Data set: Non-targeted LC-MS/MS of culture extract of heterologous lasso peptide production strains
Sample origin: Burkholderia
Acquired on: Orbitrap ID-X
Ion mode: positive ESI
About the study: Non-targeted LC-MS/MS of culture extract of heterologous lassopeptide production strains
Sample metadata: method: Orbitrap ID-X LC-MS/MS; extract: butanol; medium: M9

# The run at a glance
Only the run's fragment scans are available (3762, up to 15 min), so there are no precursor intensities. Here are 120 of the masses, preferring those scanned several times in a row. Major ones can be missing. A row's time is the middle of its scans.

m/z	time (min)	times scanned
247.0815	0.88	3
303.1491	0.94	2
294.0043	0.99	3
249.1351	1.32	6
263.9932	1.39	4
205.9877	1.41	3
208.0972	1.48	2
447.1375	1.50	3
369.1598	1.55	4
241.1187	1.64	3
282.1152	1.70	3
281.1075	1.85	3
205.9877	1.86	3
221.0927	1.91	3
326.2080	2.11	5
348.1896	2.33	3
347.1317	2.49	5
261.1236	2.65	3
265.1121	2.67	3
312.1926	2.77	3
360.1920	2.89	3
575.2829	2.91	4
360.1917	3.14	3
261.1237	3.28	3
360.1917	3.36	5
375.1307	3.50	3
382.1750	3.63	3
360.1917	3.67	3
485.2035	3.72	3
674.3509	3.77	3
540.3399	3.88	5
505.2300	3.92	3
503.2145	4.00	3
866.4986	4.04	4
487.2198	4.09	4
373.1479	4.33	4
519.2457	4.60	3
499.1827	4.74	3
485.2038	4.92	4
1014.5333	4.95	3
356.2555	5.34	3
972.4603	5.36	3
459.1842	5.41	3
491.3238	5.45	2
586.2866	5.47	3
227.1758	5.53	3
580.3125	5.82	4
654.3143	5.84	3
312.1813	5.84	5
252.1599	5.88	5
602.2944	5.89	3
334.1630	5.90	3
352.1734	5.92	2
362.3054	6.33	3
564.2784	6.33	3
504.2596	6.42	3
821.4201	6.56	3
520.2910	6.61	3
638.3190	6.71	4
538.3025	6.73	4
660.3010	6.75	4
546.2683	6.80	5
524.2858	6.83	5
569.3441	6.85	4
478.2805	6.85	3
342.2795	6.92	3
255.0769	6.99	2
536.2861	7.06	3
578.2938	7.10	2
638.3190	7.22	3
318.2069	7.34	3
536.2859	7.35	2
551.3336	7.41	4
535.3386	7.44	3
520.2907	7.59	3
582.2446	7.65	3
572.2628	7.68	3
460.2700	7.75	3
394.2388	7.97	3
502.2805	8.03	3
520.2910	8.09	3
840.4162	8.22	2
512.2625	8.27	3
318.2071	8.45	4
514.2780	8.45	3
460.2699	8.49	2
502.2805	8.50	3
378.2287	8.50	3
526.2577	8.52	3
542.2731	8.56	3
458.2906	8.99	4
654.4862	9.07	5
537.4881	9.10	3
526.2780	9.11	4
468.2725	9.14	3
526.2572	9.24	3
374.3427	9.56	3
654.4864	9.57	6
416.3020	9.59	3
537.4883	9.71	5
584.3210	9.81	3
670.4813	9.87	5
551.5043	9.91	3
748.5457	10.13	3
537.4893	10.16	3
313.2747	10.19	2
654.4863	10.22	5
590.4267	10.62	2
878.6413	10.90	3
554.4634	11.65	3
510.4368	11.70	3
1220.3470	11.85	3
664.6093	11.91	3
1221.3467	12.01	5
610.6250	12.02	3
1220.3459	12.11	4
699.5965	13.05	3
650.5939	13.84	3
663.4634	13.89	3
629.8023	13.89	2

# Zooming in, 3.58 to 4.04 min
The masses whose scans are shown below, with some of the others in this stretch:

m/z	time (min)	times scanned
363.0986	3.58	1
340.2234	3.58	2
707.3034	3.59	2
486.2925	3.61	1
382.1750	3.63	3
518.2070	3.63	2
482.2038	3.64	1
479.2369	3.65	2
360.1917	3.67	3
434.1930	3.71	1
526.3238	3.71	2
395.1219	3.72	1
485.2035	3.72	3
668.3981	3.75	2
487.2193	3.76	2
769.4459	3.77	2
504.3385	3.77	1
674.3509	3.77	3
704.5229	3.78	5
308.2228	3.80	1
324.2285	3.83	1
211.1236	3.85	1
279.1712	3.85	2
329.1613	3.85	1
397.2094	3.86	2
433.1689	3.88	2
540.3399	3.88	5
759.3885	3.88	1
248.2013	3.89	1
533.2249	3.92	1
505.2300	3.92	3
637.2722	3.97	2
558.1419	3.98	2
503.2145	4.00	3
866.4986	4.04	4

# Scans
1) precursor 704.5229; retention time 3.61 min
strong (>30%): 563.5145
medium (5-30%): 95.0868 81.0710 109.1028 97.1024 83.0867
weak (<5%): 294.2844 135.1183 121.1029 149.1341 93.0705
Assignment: Composition C38H75NO8P+; not identified further. Likely class: Glycerophospholipids.
Peaks:
  563.5145 C33H72O4P+ loss of C5H3NO4

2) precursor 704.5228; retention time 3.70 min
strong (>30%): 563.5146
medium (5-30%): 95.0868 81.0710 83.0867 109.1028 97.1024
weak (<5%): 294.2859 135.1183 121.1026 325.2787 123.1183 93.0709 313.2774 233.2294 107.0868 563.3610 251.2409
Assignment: Composition C38H75NO8P+; not identified further.
Peaks:
  563.5146 C33H72O4P+ loss of C5H3NO4

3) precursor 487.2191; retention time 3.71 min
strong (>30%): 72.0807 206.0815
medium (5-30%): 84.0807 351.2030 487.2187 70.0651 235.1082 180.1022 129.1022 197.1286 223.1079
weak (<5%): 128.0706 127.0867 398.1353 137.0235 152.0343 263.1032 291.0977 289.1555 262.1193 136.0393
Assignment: Ion C24H31N4O7+, likely [M+H]+ of C24H30N4O7; structure open.
Peaks:
  70.0651 C4H8N+
  72.0807 C4H10N+
  84.0807 C5H10N+
  128.0706 C6H10NO2+
  129.1022 C6H13N2O+
  180.1022 C10H14NO2+
  197.1286 C10H17N2O2+
  206.0815 C11H12NO3+
  223.1079 C11H15N2O3+
  235.1082 C12H15N2O3+
  351.2030 C17H27N4O4+ loss of C7H4O3
  487.2187 precursor

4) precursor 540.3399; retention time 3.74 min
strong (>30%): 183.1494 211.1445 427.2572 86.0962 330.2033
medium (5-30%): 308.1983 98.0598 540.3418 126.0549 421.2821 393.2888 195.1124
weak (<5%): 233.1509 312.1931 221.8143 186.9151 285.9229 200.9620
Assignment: Ion C26H46N5O7+, likely [M+H]+ of C26H45N5O7; structure open.
Peaks:
  86.0962 C5H12N+
  98.0598 C5H8NO+
  126.0549 C6H8NO2+
  183.1494 C10H19N2O+
  195.1124 C10H15N2O2+
  211.1445 C11H19N2O2+
  308.1983 C18H28O4+•
  330.2033 C15H28N3O5+
  540.3418 precursor
Possible structures for C26H45N5O7 [M+H]+ (probability):
  CCC(C)C(N)C(=O)N1CCCC1C(=O)N1CCCC1C(=O)NC(CC(C)C)C(=O)NC(C(=O)O)C(C)O 46%
  CCC(C)C(N)C(=O)N1CCCC1C(=O)N1CCCC1C(=O)NC(C(=O)NC(C(=O)O)C(C)O)C(C)CC (in silico) 4%
  CC(C)CC(N)C(=O)N1CCCC1C(=O)N1CCCC1C(=O)NC(CC(C)C)C(=O)NC(C(=O)O)C(C)O (in silico) 3%
  none of these 47%

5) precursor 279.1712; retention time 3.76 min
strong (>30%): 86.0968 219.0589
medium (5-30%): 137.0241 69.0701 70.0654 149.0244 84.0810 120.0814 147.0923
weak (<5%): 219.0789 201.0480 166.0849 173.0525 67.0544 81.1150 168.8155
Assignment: Ion C15H23N2O3+, likely [M+H]+ of C15H22N2O3; structure open. Likely class: Carboxylic acids and derivatives.
Peaks:
  69.0701 C5H9+
  70.0654 C4H8N+
  84.0810 C5H10N+ loss of C10H13NO3
  86.0968 C5H12N+ loss of C10H11NO3
  120.0814 C8H10N+ loss of C7H13NO3
  137.0241 C7H5O3+ loss of C8H18N2
  147.0923 C9H11N2+ loss of C6H12O3
Possible structures for C15H22N2O3 [M+H]+ (probability):
  H-Ile-Phe, CCC(C)C(N)C(=O)NC(Cc1ccccc1)C(=O)O 14%
  H-Leu-Phe-OH, CC(C)CC(N)C(=O)NC(Cc1ccccc1)C(=O)O 5%
  none of these 81%

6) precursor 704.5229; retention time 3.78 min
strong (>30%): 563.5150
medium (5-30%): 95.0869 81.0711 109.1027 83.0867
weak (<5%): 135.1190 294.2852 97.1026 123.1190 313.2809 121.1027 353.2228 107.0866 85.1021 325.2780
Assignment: Composition C38H75NO8P+; not identified further.
Peaks:
  563.5150 C33H72O4P+ loss of C5H3NO4

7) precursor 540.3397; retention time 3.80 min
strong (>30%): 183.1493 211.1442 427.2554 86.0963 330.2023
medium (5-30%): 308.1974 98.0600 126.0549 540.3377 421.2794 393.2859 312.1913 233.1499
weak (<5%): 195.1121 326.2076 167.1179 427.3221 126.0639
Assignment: Ion C26H46N5O7+, likely [M+H]+ of C26H45N5O7; structure open. Likely class: Polypeptides.
Peaks:
  86.0963 C5H12N+
  98.0600 C5H8NO+
  126.0549 C6H8NO2+
  183.1493 C10H19N2O+
  211.1442 C11H19N2O2+
  233.1499 C10H21N2O4+
  308.1974 C16H26N3O3+
  312.1913 C15H26N3O4+
  330.2023 C15H28N3O5+
  421.2794 C22H37N4O4+ loss of C4H9NO3
  427.2554 C20H35N4O6+ loss of C6H11NO
  540.3377 precursor
Possible structures for C26H45N5O7 [M+H]+ (probability):
  CCC(C)C(N)C(=O)N1CCCC1C(=O)N1CCCC1C(=O)NC(CC(C)C)C(=O)NC(C(=O)O)C(C)O 46%
  CCC(C)C(N)C(=O)N1CCCC1C(=O)N1CCCC1C(=O)NC(C(=O)NC(C(=O)O)C(C)O)C(C)CC (in silico) 4%
  CC(C)CC(N)C(=O)N1CCCC1C(=O)N1CCCC1C(=O)NC(CC(C)C)C(=O)NC(C(=O)O)C(C)O (in silico) 3%
  none of these 47%

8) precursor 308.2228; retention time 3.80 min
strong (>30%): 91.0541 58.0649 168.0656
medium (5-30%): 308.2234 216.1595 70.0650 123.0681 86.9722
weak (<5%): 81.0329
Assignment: Ion formula probably C18H30NO3+.
Peaks:
  58.0649 C3H8N+
  70.0650 C4H8N+
  81.0329 C5H5O+
  91.0541 C7H7+
  168.0656 C8H10NO3+ loss of C10H20
  216.1595 C11H22NO3+ loss of C7H8
  308.2234 precursor

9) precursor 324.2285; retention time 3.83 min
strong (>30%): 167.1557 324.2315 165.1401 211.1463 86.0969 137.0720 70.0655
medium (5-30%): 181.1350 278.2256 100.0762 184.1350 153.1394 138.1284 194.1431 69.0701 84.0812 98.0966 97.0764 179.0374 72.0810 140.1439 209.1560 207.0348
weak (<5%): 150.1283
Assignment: Low-mass fragments fit 140.1439 C9H18N+, 100.0762 C5H10NO+, 98.0966 C6H12N+, 97.0764 C5H9N2+, 86.0969 C5H12N+, 84.0812 C5H10N+, 72.0810 C4H10N+, 70.0655 C4H8N+, 69.0701 C5H9+. No formula scored well. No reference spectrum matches.

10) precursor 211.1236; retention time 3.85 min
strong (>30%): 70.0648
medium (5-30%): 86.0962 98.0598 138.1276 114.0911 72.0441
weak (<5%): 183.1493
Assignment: Ion C14H15N2+, likely [M+H]+ of C14H14N2; structure open.
Peaks:
  70.0648 C4H8N+ loss of C10H7N
Possible structures for C14H14N2 [M+H]+ (probability):
  1-propyl-9H-pyrido[3,4-b]indole, CCCc1nccc2c1[nH]c1ccccc12 40%
  3-Amino-9-ethylcarbazole, CCn1c2ccccc2c2cc(N)ccc21 26%
  none of these 34%

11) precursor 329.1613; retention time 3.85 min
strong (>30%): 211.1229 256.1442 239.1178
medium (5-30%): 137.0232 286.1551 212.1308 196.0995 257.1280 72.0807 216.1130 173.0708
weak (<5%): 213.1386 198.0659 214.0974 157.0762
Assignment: Mass differences fit HNCO to 286.1551. Tentative formulas, best first: C17H21N4O3+ 0.75. Top candidate: [M+H]+ of C17H20N4O3. Under C17H21N4O3+: peaks explained: 286.1551 C16H20N3O2+, 257.1280 C15H17N2O2+, 256.1442 C15H18N3O+, 239.1178 C15H15N2O+, 216.1130 C12H14N3O+, 213.1386 C14H17N2+, 211.1229 C14H15N2+, 198.0659 C11H8N3O+, 173.0708 C10H9N2O+, 137.0232 C7H5O3+, 72.0807 C4H10N+. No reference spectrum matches.

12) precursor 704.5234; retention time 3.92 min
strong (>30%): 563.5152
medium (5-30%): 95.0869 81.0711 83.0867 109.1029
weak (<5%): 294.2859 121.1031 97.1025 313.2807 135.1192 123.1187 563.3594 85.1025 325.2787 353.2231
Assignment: Composition C38H75NO8P+; not identified further. Likely class: Glycerophospholipids.
Peaks:
  563.5152 C33H72O4P+ loss of C5H3NO4

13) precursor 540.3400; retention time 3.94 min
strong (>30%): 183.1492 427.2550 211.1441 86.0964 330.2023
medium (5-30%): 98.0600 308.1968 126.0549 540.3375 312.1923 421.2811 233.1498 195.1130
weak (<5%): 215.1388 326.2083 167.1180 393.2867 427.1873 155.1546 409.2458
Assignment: Ion C26H46N5O7+, likely [M+H]+ of C26H45N5O7; structure open. Likely class: Polypeptides.
Peaks:
  86.0964 C5H12N+
  98.0600 C5H8NO+
  126.0549 C6H8NO2+
  183.1492 C10H19N2O+
  195.1130 C10H15N2O2+
  211.1441 C11H19N2O2+
  215.1388 C10H19N2O3+
  233.1498 C10H21N2O4+
  308.1968 C16H26N3O3+
  312.1923 C15H26N3O4+
  326.2083 C16H28N3O4+
  330.2023 C15H28N3O5+
  421.2811 C22H37N4O4+ loss of C4H9NO3
  427.2550 C20H35N4O6+ loss of C6H11NO
  540.3375 precursor
Possible structures for C26H45N5O7 [M+H]+ (probability):
  CCC(C)C(N)C(=O)N1CCCC1C(=O)N1CCCC1C(=O)NC(CC(C)C)C(=O)NC(C(=O)O)C(C)O 46%
  CCC(C)C(N)C(=O)N1CCCC1C(=O)N1CCCC1C(=O)NC(C(=O)NC(C(=O)O)C(C)O)C(C)CC (in silico) 4%
  CC(C)CC(N)C(=O)N1CCCC1C(=O)N1CCCC1C(=O)NC(CC(C)C)C(=O)NC(C(=O)O)C(C)O (in silico) 3%
  none of these 47%

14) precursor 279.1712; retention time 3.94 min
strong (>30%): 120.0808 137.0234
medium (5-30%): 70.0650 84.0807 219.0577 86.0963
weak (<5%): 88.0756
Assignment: Ion C15H23N2O3+, likely [M+H]+ of C15H22N2O3; structure open.
Peaks:
  70.0650 C4H8N+
  84.0807 C5H10N+ loss of C10H13NO3
  86.0963 C5H12N+ loss of C10H11NO3
  88.0756 C4H10NO+ loss of C11H13NO2
  120.0808 C8H10N+ loss of C7H13NO3
  137.0234 C7H5O3+ loss of C8H18N2

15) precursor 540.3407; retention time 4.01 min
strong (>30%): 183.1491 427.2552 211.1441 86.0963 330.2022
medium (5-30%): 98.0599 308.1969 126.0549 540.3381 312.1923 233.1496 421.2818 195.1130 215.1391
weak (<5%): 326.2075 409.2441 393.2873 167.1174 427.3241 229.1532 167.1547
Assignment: Ion C26H46N5O7+, likely [M+H]+ of C26H45N5O7; structure open.
Peaks:
  86.0963 C5H12N+
  98.0599 C5H8NO+
  126.0549 C6H8NO2+
  183.1491 C10H19N2O+
  195.1130 C10H15N2O2+
  211.1441 C11H19N2O2+
  215.1391 C10H19N2O3+
  233.1496 C10H21N2O4+
  308.1969 C16H26N3O3+
  312.1923 C15H26N3O4+
  326.2075 C16H28N3O4+
  330.2022 C15H28N3O5+
  421.2818 C22H37N4O4+ loss of C4H9NO3
  427.2552 C20H35N4O6+ loss of C6H11NO
  540.3381 precursor
Possible structures for C26H45N5O7 [M+H]+ (probability):
  CCC(C)C(N)C(=O)N1CCCC1C(=O)N1CCCC1C(=O)NC(CC(C)C)C(=O)NC(C(=O)O)C(C)O 46%
  CCC(C)C(N)C(=O)N1CCCC1C(=O)N1CCCC1C(=O)NC(C(=O)NC(C(=O)O)C(C)O)C(C)CC (in silico) 4%
  CC(C)CC(N)C(=O)N1CCCC1C(=O)N1CCCC1C(=O)NC(CC(C)C)C(=O)NC(C(=O)O)C(C)O (in silico) 3%
  none of these 47%

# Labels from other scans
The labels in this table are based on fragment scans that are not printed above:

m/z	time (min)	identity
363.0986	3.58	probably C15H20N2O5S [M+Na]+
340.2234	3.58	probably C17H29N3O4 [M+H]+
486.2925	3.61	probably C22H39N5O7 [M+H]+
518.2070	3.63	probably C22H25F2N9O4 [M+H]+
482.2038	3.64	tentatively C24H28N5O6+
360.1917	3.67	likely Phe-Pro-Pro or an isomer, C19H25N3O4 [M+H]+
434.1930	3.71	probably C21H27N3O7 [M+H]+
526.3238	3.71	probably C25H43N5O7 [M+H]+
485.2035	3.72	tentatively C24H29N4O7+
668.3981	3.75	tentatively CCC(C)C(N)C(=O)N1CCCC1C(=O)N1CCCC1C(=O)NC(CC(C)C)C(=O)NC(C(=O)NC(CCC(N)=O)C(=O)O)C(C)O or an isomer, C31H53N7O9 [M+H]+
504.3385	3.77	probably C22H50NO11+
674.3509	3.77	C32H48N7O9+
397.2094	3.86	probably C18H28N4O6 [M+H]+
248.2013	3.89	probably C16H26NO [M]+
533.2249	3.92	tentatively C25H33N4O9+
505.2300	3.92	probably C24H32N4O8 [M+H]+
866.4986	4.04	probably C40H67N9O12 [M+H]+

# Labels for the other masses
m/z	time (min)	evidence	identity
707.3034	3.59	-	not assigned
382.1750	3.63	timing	probably [M+Na]+ of the molecule that gives 360.1917 (likely Phe-Pro-Pro or an isomer)
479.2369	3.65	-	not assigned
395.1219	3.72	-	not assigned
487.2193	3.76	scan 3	probably C24H30N4O7 [M+H]+
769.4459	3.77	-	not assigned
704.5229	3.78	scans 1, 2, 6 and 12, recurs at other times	C38H75NO8P+ (perhaps background, or a peak's tail)
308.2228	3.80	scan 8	tentatively C18H30NO3+
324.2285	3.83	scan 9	not assigned
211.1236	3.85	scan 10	probably C14H14N2 [M+H]+
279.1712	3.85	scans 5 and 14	probably C15H22N2O3 [M+H]+
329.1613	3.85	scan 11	not assigned
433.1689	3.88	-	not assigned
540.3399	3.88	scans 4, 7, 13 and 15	probably C26H45N5O7 [M+H]+
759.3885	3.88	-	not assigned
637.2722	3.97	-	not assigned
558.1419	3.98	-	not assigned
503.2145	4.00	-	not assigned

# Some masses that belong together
- At 3.67 min, 2 masses probably come from one molecule, likely Phe-Pro-Pro or an isomer (C19H25N3O4): 360.1917 [M+H]+ and 382.1750 [M+Na]+.